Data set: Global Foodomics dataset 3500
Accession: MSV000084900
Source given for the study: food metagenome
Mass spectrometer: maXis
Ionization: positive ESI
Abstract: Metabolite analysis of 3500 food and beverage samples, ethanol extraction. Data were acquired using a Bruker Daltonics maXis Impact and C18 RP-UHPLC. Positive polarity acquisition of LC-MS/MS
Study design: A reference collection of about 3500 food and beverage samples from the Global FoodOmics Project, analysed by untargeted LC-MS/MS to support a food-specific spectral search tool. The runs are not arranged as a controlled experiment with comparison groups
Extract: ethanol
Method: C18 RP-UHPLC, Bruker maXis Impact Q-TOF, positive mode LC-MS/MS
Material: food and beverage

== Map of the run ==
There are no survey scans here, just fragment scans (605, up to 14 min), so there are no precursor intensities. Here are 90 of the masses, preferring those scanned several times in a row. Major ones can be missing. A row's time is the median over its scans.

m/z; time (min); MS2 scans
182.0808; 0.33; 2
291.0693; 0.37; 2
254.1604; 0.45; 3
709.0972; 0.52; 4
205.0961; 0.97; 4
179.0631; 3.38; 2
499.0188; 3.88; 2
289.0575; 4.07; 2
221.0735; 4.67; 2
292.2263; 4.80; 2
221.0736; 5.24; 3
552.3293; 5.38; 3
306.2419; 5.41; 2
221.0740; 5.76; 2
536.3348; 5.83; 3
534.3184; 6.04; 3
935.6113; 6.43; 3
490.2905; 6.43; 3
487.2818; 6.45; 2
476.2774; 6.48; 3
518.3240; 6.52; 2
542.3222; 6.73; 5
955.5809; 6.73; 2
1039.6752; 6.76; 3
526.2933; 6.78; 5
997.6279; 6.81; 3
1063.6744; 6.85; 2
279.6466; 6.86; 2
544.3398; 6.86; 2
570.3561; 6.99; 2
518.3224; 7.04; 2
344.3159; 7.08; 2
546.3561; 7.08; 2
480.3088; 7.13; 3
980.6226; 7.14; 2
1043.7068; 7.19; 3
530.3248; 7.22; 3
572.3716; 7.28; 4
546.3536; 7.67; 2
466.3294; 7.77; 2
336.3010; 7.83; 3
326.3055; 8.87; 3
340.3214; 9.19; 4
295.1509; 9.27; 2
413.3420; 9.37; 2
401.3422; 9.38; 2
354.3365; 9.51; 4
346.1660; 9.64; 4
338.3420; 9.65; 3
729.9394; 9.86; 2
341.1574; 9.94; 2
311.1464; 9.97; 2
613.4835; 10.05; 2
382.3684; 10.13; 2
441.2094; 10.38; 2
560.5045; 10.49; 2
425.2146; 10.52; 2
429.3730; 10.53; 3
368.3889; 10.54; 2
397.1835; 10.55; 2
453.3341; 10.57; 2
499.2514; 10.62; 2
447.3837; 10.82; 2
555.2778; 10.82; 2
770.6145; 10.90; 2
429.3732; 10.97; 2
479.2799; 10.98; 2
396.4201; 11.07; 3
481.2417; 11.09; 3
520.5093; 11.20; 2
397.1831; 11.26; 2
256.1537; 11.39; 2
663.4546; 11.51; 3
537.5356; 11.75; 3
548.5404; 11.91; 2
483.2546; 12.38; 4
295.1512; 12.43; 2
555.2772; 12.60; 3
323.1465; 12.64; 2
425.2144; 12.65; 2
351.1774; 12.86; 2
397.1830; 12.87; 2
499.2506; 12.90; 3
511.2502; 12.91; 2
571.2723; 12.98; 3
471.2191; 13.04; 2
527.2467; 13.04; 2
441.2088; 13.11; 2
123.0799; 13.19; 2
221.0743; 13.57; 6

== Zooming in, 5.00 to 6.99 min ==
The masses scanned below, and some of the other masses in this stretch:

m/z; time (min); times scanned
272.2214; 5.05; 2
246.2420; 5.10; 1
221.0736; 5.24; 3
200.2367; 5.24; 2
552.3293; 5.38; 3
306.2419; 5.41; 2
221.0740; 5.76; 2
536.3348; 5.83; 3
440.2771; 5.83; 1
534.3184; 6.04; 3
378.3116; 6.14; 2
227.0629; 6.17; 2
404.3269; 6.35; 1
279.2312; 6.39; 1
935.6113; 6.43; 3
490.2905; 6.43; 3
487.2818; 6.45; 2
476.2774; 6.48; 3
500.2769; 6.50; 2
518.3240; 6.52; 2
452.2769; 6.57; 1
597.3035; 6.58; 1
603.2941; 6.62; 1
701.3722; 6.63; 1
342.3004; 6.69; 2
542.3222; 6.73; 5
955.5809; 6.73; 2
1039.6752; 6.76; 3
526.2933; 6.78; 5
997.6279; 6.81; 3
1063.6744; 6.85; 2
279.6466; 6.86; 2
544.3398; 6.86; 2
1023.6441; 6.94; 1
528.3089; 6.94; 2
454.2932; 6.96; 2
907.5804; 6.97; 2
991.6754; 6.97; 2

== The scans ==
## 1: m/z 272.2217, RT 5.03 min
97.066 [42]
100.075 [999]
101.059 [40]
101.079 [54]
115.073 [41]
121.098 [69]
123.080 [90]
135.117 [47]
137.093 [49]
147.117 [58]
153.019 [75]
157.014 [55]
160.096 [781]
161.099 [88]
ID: Ion C15H30NO3+, likely [M+H]+ of C15H29NO3; structure open. (p = 0.97).
Peaks: 100.075 = C5H10NO+; 101.059 = C5H9O2+; 123.080 = C8H11O+; 135.117 = C10H15+; 147.117 = C11H15+; 160.096 = C7H14NO3+
Candidates for C15H29NO3 [M+H]+, with the chance of each: CCCCCCC(C)OC(=O)CCN1CCOCC1 (in silico) (0.10); not listed (0.90)

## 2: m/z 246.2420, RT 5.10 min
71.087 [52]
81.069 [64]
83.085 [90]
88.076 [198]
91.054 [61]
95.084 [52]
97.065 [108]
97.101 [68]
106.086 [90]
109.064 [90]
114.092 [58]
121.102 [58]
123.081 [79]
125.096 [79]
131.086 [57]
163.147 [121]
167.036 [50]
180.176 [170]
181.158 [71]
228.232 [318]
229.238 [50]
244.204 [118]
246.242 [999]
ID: Ion formula probably C14H32NO2+. A better scan would help confirm this. (p = 0.83).
Peaks: 81.069 = C6H9+; 83.085 = C6H11+; 88.076 = C4H10NO+; 95.084 = C7H11+; 97.065 = C6H9O+; 97.101 = C7H13+; 106.086 = C4H12NO2+; 125.096 = C8H13O+; 228.232 = C14H30NO+; 246.242 = C14H32NO2+ precursor
Candidates for C14H28O2 [M+NH4]+, with the chance of each: Myristic acid, CCCCCCCCCCCCCC(=O)O (0.14); not listed (0.86)

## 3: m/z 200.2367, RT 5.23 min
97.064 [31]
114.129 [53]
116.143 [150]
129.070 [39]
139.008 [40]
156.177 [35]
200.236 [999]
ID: Ion formula probably C13H30N+.

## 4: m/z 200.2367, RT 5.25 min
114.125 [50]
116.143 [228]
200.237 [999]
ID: The ion is C13H30N+. (p = 1.00). Class: Organonitrogen compounds.
Peaks: 116.143 = C7H18N+; 200.237 = C13H30N+ precursor

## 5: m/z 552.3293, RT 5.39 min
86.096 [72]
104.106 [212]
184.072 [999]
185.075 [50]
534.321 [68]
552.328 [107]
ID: A weak lead: LPC 18:2;O2, C26H50NO9P, [M+H]+. (p = 0.87).
Peaks: 86.096 = C5H12N+; 104.106 = C5H14NO+; 184.072 = C5H15NO4P+; 552.328 = C26H51NO9P+ precursor

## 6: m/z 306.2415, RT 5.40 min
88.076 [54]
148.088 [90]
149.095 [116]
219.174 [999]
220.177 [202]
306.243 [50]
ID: The ion is C19H32NO2+. (p = 1.00). Class: Benzene and substituted derivatives.
Peaks: 88.076 = C4H10NO+; 149.095 = C10H13O+; 219.174 = C15H23O+; 306.243 = C19H32NO2+ precursor

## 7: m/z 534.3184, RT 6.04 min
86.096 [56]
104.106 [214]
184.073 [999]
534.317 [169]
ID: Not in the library, but it fragments like LPC 18:2 offset by +13.9793 = +O -H2. Formula C26H48NO8P, [M+H]+. Likely change: CH2 oxidized to a carbonyl. The link is tentative.
Peaks: 86.096 = C5H12N+; 104.106 = C5H14NO+; 184.073 = C5H15NO4P+; 534.317 = C26H49NO8P+ precursor

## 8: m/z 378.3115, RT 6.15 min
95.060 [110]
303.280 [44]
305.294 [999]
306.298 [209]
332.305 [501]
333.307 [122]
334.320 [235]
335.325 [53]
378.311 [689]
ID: Ion C22H40N3O2+, likely [M+H]+ of C22H39N3O2; structure open. (p = 0.97). Class: Carboxylic acids and derivatives.
Peaks: 95.060 = C5H7N2+; 305.294 = C20H37N2+; 332.305 = C21H38N3+; 334.320 = C21H40N3+; 378.311 = C22H40N3O2+ precursor
Candidates for C22H39N3O2 [M+H]+, with the chance of each: CCCCCCCCCCCCCCCC1NC(C(=O)O)Cc2[nH]cnc21 (in silico) (0.19); not listed (0.81)

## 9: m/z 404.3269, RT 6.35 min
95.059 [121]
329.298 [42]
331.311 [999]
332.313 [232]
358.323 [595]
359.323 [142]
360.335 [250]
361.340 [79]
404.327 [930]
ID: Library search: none. Formula: undetermined. Neutral losses: CO2 to 360.335. Small ions: 95.059 C5H7N2+.

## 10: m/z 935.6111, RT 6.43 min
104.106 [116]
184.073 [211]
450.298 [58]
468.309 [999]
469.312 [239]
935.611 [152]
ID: The ion is C44H93N2O14P2+. (p = 0.98). Class: Glycerophospholipids.
Peaks: 104.106 = C5H14NO+; 184.073 = C5H15NO4P+; 450.298 = C29H40NO3+; 935.611 = C44H93N2O14P2+ precursor

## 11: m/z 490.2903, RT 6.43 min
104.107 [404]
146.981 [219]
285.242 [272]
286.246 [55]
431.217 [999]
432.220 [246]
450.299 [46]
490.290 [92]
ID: Tentative: LPC 14:0 (C22H46NO7P, [M+Na]+). Branching and the place of the chain on the backbone are not determined. Belongs to lysophosphatidylcholine.
Peaks: 104.107 = C5H14NO+; 146.981 = C2H5NaO4P+; 285.242 = C17H33O3+; 431.217 = C19H37NaO7P+; 490.290 = C22H46NNaO7P+ precursor

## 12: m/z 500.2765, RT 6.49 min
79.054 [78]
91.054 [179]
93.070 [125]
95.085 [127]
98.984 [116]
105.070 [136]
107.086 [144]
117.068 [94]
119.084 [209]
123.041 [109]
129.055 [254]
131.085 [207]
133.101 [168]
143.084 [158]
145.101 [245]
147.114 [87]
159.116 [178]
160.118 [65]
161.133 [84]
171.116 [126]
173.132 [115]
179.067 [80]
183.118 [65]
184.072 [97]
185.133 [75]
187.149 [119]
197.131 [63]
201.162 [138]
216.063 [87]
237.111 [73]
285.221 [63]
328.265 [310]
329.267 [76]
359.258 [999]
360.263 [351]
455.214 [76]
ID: The ion is C25H43NO7P+. (p = 1.00). Class: Glycerophospholipids.
Peaks: 79.054 = C6H7+; 91.054 = C7H7+; 93.070 = C7H9+; 95.085 = C7H11+; 98.984 = H4O4P+; 105.070 = C8H9+; 107.086 = C8H11+; 129.055 = C6H9O3+; 131.085 = C10H11+; 133.101 = C10H13+; 145.101 = C11H13+; 159.116 = C12H15+; 171.116 = C13H15+; 173.132 = C13H17+; 184.072 = C5H15NO4P+; 185.133 = C14H17+; 197.131 = C15H17+; 201.162 = C15H21+; 216.063 = C5H15NO6P+; 237.111 = C13H17O4+; 285.221 = C20H29O+; 359.258 = C23H35O3+

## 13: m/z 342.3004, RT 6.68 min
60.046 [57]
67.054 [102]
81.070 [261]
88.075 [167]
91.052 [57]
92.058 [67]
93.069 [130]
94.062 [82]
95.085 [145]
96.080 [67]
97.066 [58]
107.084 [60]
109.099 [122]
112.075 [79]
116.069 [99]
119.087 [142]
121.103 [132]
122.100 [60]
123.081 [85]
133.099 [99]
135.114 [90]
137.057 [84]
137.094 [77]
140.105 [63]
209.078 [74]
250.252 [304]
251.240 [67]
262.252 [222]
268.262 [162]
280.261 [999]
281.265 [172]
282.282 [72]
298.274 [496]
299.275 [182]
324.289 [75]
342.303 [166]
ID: Ion C20H40NO3+, likely [M+H]+ of C20H39NO3; structure open. (p = 0.78).
Peaks: 67.054 = C5H7+; 81.070 = C6H9+; 88.075 = C4H10NO+; 93.069 = C7H9+; 95.085 = C7H11+; 96.080 = C6H10N+; 107.084 = C8H11+; 112.075 = C6H10NO+; 116.069 = C5H10NO2+; 250.252 = C17H32N+; 262.252 = C18H32N+; 268.262 = C17H34NO+; 280.261 = C18H34NO+; 324.289 = C20H38NO2+
Candidates for C20H39NO3 [M+H]+, with the chance of each: 4-(2-aminoethyl)-2-(1-hydroxyethyl)hexadec-9-enoic acid, CCCCCCC=CCCCCC(CCN)CC(C(=O)O)C(C)O (0.07); CCCCCCC=CCCCC(CCC(C(=O)O)C(C)O)CNC (0.05); not listed (0.88)

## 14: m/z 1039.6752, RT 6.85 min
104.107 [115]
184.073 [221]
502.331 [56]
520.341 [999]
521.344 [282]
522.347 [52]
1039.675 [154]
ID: Ion formula probably C52H101N2O14P2+. Some main peaks are unassigned, so the spectrum may be mixed.

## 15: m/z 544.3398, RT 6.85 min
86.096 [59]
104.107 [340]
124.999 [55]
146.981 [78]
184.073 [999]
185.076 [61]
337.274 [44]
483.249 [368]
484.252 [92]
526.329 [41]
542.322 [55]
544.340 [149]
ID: Likely the lipid LPC 20:4 (C28H50NO7P, [M+H]+). (p = 0.73).
Peaks: 86.096 = C5H12N+; 104.107 = C5H14NO+; 124.999 = C2H6O4P+; 184.073 = C5H15NO4P+; 337.274 = C21H37O3+; 526.329 = C28H49NO6P+; 544.340 = C28H51NO7P+ precursor

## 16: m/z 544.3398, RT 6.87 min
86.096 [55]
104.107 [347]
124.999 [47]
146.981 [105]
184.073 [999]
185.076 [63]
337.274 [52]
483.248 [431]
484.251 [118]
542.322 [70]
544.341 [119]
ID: Likely the lipid LPC 20:4 (C28H50NO7P, [M+H]+). (p = 0.73).
Peaks: 86.096 = C5H12N+; 104.107 = C5H14NO+; 124.999 = C2H6O4P+; 184.073 = C5H15NO4P+; 337.274 = C21H37O3+; 544.341 = C28H51NO7P+ precursor

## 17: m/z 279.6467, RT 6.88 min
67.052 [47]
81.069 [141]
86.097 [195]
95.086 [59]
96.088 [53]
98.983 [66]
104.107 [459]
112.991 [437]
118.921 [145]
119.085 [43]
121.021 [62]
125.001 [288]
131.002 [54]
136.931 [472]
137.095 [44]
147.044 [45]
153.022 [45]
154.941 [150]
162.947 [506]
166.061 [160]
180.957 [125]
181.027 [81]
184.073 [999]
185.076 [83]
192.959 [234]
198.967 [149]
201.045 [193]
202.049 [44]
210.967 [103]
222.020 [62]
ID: Likely inorganic or metal-containing ion. A better scan would help confirm this. (p = 0.78)

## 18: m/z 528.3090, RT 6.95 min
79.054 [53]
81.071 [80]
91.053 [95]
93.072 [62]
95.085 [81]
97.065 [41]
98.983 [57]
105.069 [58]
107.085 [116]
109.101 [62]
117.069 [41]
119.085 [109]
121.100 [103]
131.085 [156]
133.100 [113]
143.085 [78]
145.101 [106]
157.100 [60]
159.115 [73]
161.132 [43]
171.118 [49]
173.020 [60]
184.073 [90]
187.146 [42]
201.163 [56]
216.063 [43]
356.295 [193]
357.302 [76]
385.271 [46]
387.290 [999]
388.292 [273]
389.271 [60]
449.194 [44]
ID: The ion is C27H47NO7P+.

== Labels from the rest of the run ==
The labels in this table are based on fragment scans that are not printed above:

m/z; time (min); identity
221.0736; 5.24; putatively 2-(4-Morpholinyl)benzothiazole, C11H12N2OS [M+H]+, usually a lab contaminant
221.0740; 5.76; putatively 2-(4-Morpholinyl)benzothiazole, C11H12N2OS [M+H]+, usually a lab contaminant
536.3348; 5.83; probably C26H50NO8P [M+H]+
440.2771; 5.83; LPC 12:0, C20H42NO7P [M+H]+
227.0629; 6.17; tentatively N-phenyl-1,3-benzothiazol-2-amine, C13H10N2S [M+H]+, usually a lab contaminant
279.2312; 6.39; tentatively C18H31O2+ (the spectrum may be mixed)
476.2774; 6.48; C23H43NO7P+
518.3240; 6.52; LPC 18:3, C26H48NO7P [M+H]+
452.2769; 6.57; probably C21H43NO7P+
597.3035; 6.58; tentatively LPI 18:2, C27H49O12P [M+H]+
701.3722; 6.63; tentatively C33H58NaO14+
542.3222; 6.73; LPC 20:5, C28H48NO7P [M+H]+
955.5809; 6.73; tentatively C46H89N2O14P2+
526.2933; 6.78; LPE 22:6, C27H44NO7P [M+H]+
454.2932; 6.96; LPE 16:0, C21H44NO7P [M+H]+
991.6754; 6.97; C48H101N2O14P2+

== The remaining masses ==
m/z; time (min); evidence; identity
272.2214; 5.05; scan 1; probably C15H29NO3 [M+H]+
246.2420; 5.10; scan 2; tentatively C14H32NO2+
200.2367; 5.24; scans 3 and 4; tentatively C13H30N+
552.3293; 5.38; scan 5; tentatively LPC 18:2;O2, C26H50NO9P [M+H]+
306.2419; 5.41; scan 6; C19H32NO2+
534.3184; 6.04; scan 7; probably C26H48NO8P [M+H]+
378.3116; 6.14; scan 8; probably C22H39N3O2 [M+H]+
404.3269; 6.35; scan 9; unknown
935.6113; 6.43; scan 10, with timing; probably [2M+H]+ of the molecule that gives 490.2905 (tentatively LPC 14:0 or an isomer)
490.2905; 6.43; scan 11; tentatively LPC 14:0 or an isomer, C22H46NO7P [M+Na]+
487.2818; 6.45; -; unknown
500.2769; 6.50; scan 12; C25H43NO7P+
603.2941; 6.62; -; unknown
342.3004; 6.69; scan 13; probably C20H39NO3 [M+H]+
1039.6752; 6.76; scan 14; tentatively C52H101N2O14P2+ (the spectrum may be mixed)
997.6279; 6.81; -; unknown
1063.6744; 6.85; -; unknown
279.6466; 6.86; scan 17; probably an inorganic or metal-containing ion
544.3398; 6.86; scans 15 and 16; likely LPC 20:4, C28H50NO7P [M+H]+
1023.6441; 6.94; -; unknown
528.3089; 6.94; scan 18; probably C27H47NO7P+
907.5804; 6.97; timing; probably [2M+H]+ of the molecule that gives 454.2932 (LPE 16:0)

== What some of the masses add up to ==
- At 6.43 min, 2 masses probably come from one molecule, tentatively LPC 14:0 or an isomer (C22H46NO7P): 490.2905 [M+Na]+ and 935.6113 [2M+H]+.
- At 6.96 min, 2 masses probably come from one molecule, LPE 16:0 (C21H44NO7P): 454.2932 [M+H]+ and 907.5804 [2M+H]+.